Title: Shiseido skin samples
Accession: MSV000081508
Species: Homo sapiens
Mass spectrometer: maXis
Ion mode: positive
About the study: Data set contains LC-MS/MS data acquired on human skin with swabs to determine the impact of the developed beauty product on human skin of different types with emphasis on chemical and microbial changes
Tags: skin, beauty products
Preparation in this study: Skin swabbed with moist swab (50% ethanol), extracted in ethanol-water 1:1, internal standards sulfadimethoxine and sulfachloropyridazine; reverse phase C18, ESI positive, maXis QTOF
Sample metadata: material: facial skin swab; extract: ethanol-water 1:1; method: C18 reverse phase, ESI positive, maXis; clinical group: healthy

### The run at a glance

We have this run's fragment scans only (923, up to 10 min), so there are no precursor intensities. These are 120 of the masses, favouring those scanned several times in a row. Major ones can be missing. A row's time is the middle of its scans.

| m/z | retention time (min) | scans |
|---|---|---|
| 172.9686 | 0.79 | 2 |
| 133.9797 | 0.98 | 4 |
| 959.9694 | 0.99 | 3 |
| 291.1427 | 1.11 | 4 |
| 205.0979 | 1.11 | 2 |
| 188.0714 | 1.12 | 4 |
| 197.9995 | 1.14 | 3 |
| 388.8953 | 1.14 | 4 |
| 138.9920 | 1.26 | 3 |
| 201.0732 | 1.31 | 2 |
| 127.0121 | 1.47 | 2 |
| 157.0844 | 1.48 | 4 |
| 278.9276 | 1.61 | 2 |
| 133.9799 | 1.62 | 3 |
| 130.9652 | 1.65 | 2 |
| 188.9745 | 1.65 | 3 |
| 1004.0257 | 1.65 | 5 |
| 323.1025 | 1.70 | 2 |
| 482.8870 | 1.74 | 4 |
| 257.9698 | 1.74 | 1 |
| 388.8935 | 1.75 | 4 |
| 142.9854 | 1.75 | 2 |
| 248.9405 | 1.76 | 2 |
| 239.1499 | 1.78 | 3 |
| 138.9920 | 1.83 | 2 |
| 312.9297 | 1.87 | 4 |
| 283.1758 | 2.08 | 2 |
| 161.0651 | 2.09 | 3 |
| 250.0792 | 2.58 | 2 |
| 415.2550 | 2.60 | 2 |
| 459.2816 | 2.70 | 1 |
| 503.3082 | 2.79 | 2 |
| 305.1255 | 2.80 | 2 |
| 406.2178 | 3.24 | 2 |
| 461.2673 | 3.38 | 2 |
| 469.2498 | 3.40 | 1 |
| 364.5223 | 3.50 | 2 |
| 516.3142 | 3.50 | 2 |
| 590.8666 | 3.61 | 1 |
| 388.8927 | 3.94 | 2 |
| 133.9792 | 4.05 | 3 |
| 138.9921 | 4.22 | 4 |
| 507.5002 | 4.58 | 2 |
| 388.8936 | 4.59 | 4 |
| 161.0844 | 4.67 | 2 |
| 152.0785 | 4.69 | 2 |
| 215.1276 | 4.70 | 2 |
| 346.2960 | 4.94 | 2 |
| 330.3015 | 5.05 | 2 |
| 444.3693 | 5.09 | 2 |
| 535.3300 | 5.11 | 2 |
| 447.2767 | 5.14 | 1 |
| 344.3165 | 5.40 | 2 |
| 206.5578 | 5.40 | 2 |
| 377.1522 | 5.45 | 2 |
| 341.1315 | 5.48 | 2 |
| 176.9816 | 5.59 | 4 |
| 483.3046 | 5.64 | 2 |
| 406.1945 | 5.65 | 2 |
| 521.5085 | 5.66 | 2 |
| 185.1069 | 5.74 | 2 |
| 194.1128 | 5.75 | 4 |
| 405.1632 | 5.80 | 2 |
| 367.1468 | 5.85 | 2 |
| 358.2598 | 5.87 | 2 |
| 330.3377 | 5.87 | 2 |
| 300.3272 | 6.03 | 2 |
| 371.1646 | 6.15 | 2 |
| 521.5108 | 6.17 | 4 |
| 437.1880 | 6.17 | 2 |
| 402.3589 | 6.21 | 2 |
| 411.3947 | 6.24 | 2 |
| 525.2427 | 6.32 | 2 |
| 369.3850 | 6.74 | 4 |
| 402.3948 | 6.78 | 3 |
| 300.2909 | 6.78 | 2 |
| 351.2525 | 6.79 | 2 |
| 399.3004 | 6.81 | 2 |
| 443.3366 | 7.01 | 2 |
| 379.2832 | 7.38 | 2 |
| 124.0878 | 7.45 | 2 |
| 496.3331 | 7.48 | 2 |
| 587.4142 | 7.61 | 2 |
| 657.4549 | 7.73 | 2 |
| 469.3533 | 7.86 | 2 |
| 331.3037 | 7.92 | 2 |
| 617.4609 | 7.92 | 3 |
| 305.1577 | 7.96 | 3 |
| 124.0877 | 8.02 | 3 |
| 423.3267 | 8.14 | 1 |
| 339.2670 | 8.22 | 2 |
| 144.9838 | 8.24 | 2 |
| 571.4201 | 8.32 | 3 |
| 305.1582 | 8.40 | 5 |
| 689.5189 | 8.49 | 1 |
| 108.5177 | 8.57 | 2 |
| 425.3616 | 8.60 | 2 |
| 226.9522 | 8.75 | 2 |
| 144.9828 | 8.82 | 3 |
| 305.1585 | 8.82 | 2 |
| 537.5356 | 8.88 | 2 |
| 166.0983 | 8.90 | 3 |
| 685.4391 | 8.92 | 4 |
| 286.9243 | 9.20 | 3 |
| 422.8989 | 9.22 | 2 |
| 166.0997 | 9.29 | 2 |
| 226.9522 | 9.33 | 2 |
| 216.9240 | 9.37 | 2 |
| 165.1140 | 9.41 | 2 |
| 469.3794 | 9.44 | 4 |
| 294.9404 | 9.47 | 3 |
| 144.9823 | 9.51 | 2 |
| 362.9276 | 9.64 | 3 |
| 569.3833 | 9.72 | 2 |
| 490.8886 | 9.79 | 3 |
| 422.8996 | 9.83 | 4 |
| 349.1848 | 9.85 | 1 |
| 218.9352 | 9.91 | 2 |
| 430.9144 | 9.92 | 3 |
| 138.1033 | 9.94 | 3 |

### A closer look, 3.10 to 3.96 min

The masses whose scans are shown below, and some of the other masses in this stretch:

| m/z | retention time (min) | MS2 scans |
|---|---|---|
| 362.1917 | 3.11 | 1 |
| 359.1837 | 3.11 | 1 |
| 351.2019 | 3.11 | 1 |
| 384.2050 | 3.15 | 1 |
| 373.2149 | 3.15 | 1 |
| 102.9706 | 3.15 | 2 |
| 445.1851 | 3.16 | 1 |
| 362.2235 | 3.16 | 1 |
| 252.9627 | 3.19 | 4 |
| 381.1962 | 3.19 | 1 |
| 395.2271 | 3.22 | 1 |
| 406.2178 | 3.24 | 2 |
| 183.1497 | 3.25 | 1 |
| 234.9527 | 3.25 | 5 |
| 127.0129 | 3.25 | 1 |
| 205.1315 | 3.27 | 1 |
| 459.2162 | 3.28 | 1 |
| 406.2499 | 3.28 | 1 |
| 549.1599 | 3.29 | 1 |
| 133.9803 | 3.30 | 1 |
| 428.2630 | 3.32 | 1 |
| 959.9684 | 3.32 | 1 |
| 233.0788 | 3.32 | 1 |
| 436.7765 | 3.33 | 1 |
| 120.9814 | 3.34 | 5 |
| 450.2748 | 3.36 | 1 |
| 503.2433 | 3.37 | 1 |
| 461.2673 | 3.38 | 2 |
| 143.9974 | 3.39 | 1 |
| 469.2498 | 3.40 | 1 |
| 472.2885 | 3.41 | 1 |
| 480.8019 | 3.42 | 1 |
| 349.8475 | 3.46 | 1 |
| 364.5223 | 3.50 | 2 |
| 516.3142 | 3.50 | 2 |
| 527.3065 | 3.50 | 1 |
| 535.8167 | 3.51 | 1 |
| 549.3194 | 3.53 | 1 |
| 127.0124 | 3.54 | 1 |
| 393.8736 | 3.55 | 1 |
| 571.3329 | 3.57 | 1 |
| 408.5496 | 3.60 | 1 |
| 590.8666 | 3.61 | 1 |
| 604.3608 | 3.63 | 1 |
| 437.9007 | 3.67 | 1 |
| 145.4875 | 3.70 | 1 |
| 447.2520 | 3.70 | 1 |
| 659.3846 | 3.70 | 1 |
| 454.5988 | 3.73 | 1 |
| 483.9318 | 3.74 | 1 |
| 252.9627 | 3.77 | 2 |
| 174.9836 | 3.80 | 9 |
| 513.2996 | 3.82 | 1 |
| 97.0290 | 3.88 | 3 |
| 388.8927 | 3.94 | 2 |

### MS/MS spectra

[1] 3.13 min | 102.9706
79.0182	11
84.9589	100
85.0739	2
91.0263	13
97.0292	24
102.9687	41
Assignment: Reads as inorganic or metal-containing ion. A better scan would help confirm this. Confidence 0.75.

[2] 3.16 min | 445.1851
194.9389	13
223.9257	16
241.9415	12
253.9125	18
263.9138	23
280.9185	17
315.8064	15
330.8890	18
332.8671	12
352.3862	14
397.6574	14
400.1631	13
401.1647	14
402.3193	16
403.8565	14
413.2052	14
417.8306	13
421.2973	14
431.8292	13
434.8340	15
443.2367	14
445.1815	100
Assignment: Ion formula probably C22H30NaO8+. This ion alone may not settle the call. Much of the strong signal is not assigned to this ion.

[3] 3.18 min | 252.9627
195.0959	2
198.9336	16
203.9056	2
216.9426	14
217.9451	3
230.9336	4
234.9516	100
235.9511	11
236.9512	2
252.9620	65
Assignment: Reads as inorganic or metal-containing ion. Confidence 0.80.

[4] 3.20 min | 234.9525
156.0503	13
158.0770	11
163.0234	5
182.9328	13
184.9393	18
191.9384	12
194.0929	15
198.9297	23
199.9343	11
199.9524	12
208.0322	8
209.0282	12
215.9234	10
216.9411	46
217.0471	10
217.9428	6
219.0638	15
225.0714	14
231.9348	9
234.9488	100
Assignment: Precursor loses H2O to 216.9411, 2 H2O to 198.9297.

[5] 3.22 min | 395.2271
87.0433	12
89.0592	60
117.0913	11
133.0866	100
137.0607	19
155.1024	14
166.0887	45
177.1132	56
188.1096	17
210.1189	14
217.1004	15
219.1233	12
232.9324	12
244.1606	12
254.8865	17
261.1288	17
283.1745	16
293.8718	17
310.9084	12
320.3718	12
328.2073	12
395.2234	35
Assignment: Unassigned.

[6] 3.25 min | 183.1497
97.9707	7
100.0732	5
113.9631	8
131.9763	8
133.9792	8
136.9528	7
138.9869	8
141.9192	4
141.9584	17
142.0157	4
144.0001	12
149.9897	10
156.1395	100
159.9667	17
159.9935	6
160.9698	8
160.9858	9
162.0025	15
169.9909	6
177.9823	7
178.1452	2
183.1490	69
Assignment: Ion C10H19N2O+, likely [M+H]+ of C10H18N2O; structure open. A better scan would help confirm this. Confidence 0.86.
Peak formulas, by exact mass: 156.1395: C9H18NO+ loss of HCN | 183.1490: C10H19N2O+ (precursor)

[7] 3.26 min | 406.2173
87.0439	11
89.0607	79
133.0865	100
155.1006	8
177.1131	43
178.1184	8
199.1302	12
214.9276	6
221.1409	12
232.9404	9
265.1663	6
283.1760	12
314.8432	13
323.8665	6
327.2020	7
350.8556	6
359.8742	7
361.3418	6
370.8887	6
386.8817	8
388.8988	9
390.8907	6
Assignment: Not annotated.

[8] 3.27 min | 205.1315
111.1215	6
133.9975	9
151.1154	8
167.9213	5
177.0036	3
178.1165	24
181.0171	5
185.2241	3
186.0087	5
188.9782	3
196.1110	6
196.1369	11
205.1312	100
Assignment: Appears at about the same time as scan 6, and the two masses fit one molecule, C10H18N2O, as [M+H]+ there and [M+Na]+ here. The ion is then C10H18N2NaO+.

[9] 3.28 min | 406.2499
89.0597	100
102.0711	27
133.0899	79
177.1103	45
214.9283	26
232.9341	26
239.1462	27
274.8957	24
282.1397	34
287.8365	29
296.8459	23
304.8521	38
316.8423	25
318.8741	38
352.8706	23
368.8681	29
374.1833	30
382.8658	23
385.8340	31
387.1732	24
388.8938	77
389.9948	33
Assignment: No annotation.

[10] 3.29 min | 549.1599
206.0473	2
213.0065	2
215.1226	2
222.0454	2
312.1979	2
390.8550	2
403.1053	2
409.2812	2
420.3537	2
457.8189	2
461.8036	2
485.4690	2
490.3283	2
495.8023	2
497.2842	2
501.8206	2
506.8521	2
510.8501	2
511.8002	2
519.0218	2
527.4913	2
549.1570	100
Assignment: Ion formula probably C24H30NaO13+. This ion alone may not settle the call.

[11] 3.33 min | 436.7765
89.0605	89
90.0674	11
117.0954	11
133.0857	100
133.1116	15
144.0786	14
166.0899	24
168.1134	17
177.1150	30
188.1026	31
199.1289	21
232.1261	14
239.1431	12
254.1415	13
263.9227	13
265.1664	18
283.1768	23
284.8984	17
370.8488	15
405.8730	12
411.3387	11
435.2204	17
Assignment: No confident match or formula.

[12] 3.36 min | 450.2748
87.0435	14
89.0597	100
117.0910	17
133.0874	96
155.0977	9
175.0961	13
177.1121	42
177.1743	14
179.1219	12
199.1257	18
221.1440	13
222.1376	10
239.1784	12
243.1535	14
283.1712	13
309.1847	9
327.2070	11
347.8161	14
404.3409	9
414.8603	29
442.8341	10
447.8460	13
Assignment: Unassigned.

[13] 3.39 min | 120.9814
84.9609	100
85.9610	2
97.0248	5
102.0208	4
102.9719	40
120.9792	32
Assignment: Reads as inorganic or metal-containing ion. A better scan would help confirm this. Confidence 0.76.

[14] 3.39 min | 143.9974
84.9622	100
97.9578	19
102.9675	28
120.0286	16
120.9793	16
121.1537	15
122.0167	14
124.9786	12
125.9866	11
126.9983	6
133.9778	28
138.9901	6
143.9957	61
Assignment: Reads as inorganic or metal-containing ion. Confidence 0.80.

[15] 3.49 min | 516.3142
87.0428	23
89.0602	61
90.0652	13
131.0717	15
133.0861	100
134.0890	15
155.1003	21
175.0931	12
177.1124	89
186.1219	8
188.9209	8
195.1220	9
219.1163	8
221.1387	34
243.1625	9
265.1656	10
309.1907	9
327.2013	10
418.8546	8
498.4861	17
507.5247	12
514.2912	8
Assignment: Unknown.

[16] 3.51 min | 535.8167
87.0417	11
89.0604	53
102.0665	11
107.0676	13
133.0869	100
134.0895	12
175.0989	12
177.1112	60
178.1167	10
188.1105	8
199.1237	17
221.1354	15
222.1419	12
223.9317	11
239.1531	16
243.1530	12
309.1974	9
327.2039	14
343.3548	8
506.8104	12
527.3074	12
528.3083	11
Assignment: No annotation.

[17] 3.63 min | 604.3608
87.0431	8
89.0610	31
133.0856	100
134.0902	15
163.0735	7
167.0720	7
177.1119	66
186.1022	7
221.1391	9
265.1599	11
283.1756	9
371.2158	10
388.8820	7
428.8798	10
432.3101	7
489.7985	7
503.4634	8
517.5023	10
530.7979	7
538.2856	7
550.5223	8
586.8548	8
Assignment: Not annotated.

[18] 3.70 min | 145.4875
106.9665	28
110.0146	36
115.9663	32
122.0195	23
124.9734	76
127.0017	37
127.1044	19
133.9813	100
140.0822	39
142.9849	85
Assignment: Reads as inorganic or metal-containing ion. Confidence 0.80.

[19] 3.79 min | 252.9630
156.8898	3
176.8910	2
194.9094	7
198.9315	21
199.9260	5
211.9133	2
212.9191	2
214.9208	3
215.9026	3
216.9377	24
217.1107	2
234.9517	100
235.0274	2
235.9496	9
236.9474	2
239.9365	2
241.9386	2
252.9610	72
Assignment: Reads as inorganic or metal-containing ion. Confidence 0.80.

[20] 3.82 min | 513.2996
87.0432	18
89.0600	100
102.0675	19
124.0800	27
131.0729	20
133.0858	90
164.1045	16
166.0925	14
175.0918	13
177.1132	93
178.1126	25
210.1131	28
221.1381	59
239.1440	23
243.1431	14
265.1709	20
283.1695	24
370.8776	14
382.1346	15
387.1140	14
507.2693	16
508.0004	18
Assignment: No confident match or formula.

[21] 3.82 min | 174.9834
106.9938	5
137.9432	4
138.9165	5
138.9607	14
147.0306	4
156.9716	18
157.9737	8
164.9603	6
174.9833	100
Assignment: Reads as inorganic or metal-containing ion. Confidence 0.80.

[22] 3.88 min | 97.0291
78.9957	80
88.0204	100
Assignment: Ion formula probably C5H5O2+. A better scan would help confirm this.

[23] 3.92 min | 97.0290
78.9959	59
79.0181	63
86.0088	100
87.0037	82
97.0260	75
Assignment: Ion formula probably C5H5O2+. A better scan would help confirm this.

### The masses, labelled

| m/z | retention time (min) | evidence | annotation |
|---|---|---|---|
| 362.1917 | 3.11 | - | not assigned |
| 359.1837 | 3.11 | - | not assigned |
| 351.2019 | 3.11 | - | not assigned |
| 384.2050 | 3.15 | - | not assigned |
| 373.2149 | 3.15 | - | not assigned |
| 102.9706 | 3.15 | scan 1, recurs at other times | probably an inorganic or metal-containing ion (perhaps background, or a peak's tail) |
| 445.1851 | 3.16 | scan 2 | tentatively C22H30NaO8+ (the spectrum may be mixed) |
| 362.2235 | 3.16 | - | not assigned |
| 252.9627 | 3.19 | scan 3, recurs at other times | probably an inorganic or metal-containing ion (perhaps background, or a peak's tail) |
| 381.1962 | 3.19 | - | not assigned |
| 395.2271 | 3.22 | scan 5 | not assigned |
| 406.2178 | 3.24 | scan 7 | not assigned |
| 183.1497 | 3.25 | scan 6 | probably C10H18N2O [M+H]+ |
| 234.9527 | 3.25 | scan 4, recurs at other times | not assigned (perhaps background, or a peak's tail) |
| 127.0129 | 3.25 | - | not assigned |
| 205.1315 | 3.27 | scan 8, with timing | probably [M+Na]+ of the molecule that gives 183.1497 (C10H18N2O) |
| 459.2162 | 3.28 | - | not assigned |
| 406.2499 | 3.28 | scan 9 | not assigned |
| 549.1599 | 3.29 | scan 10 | tentatively C24H30NaO13+ |
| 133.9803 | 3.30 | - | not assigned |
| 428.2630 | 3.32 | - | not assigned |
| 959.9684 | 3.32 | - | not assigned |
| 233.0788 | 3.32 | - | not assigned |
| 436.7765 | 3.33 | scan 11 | not assigned |
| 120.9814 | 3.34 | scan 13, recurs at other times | probably an inorganic or metal-containing ion (perhaps background, or a peak's tail) |
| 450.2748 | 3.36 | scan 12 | not assigned |
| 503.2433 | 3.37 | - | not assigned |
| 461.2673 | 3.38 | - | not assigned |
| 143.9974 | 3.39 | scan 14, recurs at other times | probably an inorganic or metal-containing ion (perhaps background, or a peak's tail) |
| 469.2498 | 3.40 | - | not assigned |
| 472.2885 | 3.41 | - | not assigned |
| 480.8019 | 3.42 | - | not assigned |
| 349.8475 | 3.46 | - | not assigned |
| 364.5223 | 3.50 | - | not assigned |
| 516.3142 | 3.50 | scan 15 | not assigned |
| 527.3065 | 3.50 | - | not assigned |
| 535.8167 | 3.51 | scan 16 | not assigned |
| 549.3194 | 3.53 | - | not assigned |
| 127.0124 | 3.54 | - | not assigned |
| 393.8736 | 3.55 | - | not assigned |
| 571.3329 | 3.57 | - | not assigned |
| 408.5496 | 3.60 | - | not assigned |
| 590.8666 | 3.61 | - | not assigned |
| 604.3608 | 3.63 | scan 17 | not assigned |
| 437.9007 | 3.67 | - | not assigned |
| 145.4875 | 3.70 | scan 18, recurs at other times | probably an inorganic or metal-containing ion (perhaps background, or a peak's tail) |
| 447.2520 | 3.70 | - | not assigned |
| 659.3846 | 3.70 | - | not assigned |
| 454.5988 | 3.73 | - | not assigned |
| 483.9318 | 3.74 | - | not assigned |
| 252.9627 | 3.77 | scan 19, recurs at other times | probably an inorganic or metal-containing ion (perhaps background, or a peak's tail) |
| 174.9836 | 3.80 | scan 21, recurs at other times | probably an inorganic or metal-containing ion (perhaps background, or a peak's tail) |
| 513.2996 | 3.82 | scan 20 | not assigned |
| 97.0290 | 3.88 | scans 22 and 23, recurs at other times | tentatively C5H5O2+ (perhaps background, or a peak's tail) |
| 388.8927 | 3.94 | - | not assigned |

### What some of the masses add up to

- At 3.25 min, 2 masses probably come from one molecule, C10H18N2O: 183.1497 [M+H]+ and 205.1315 [M+Na]+.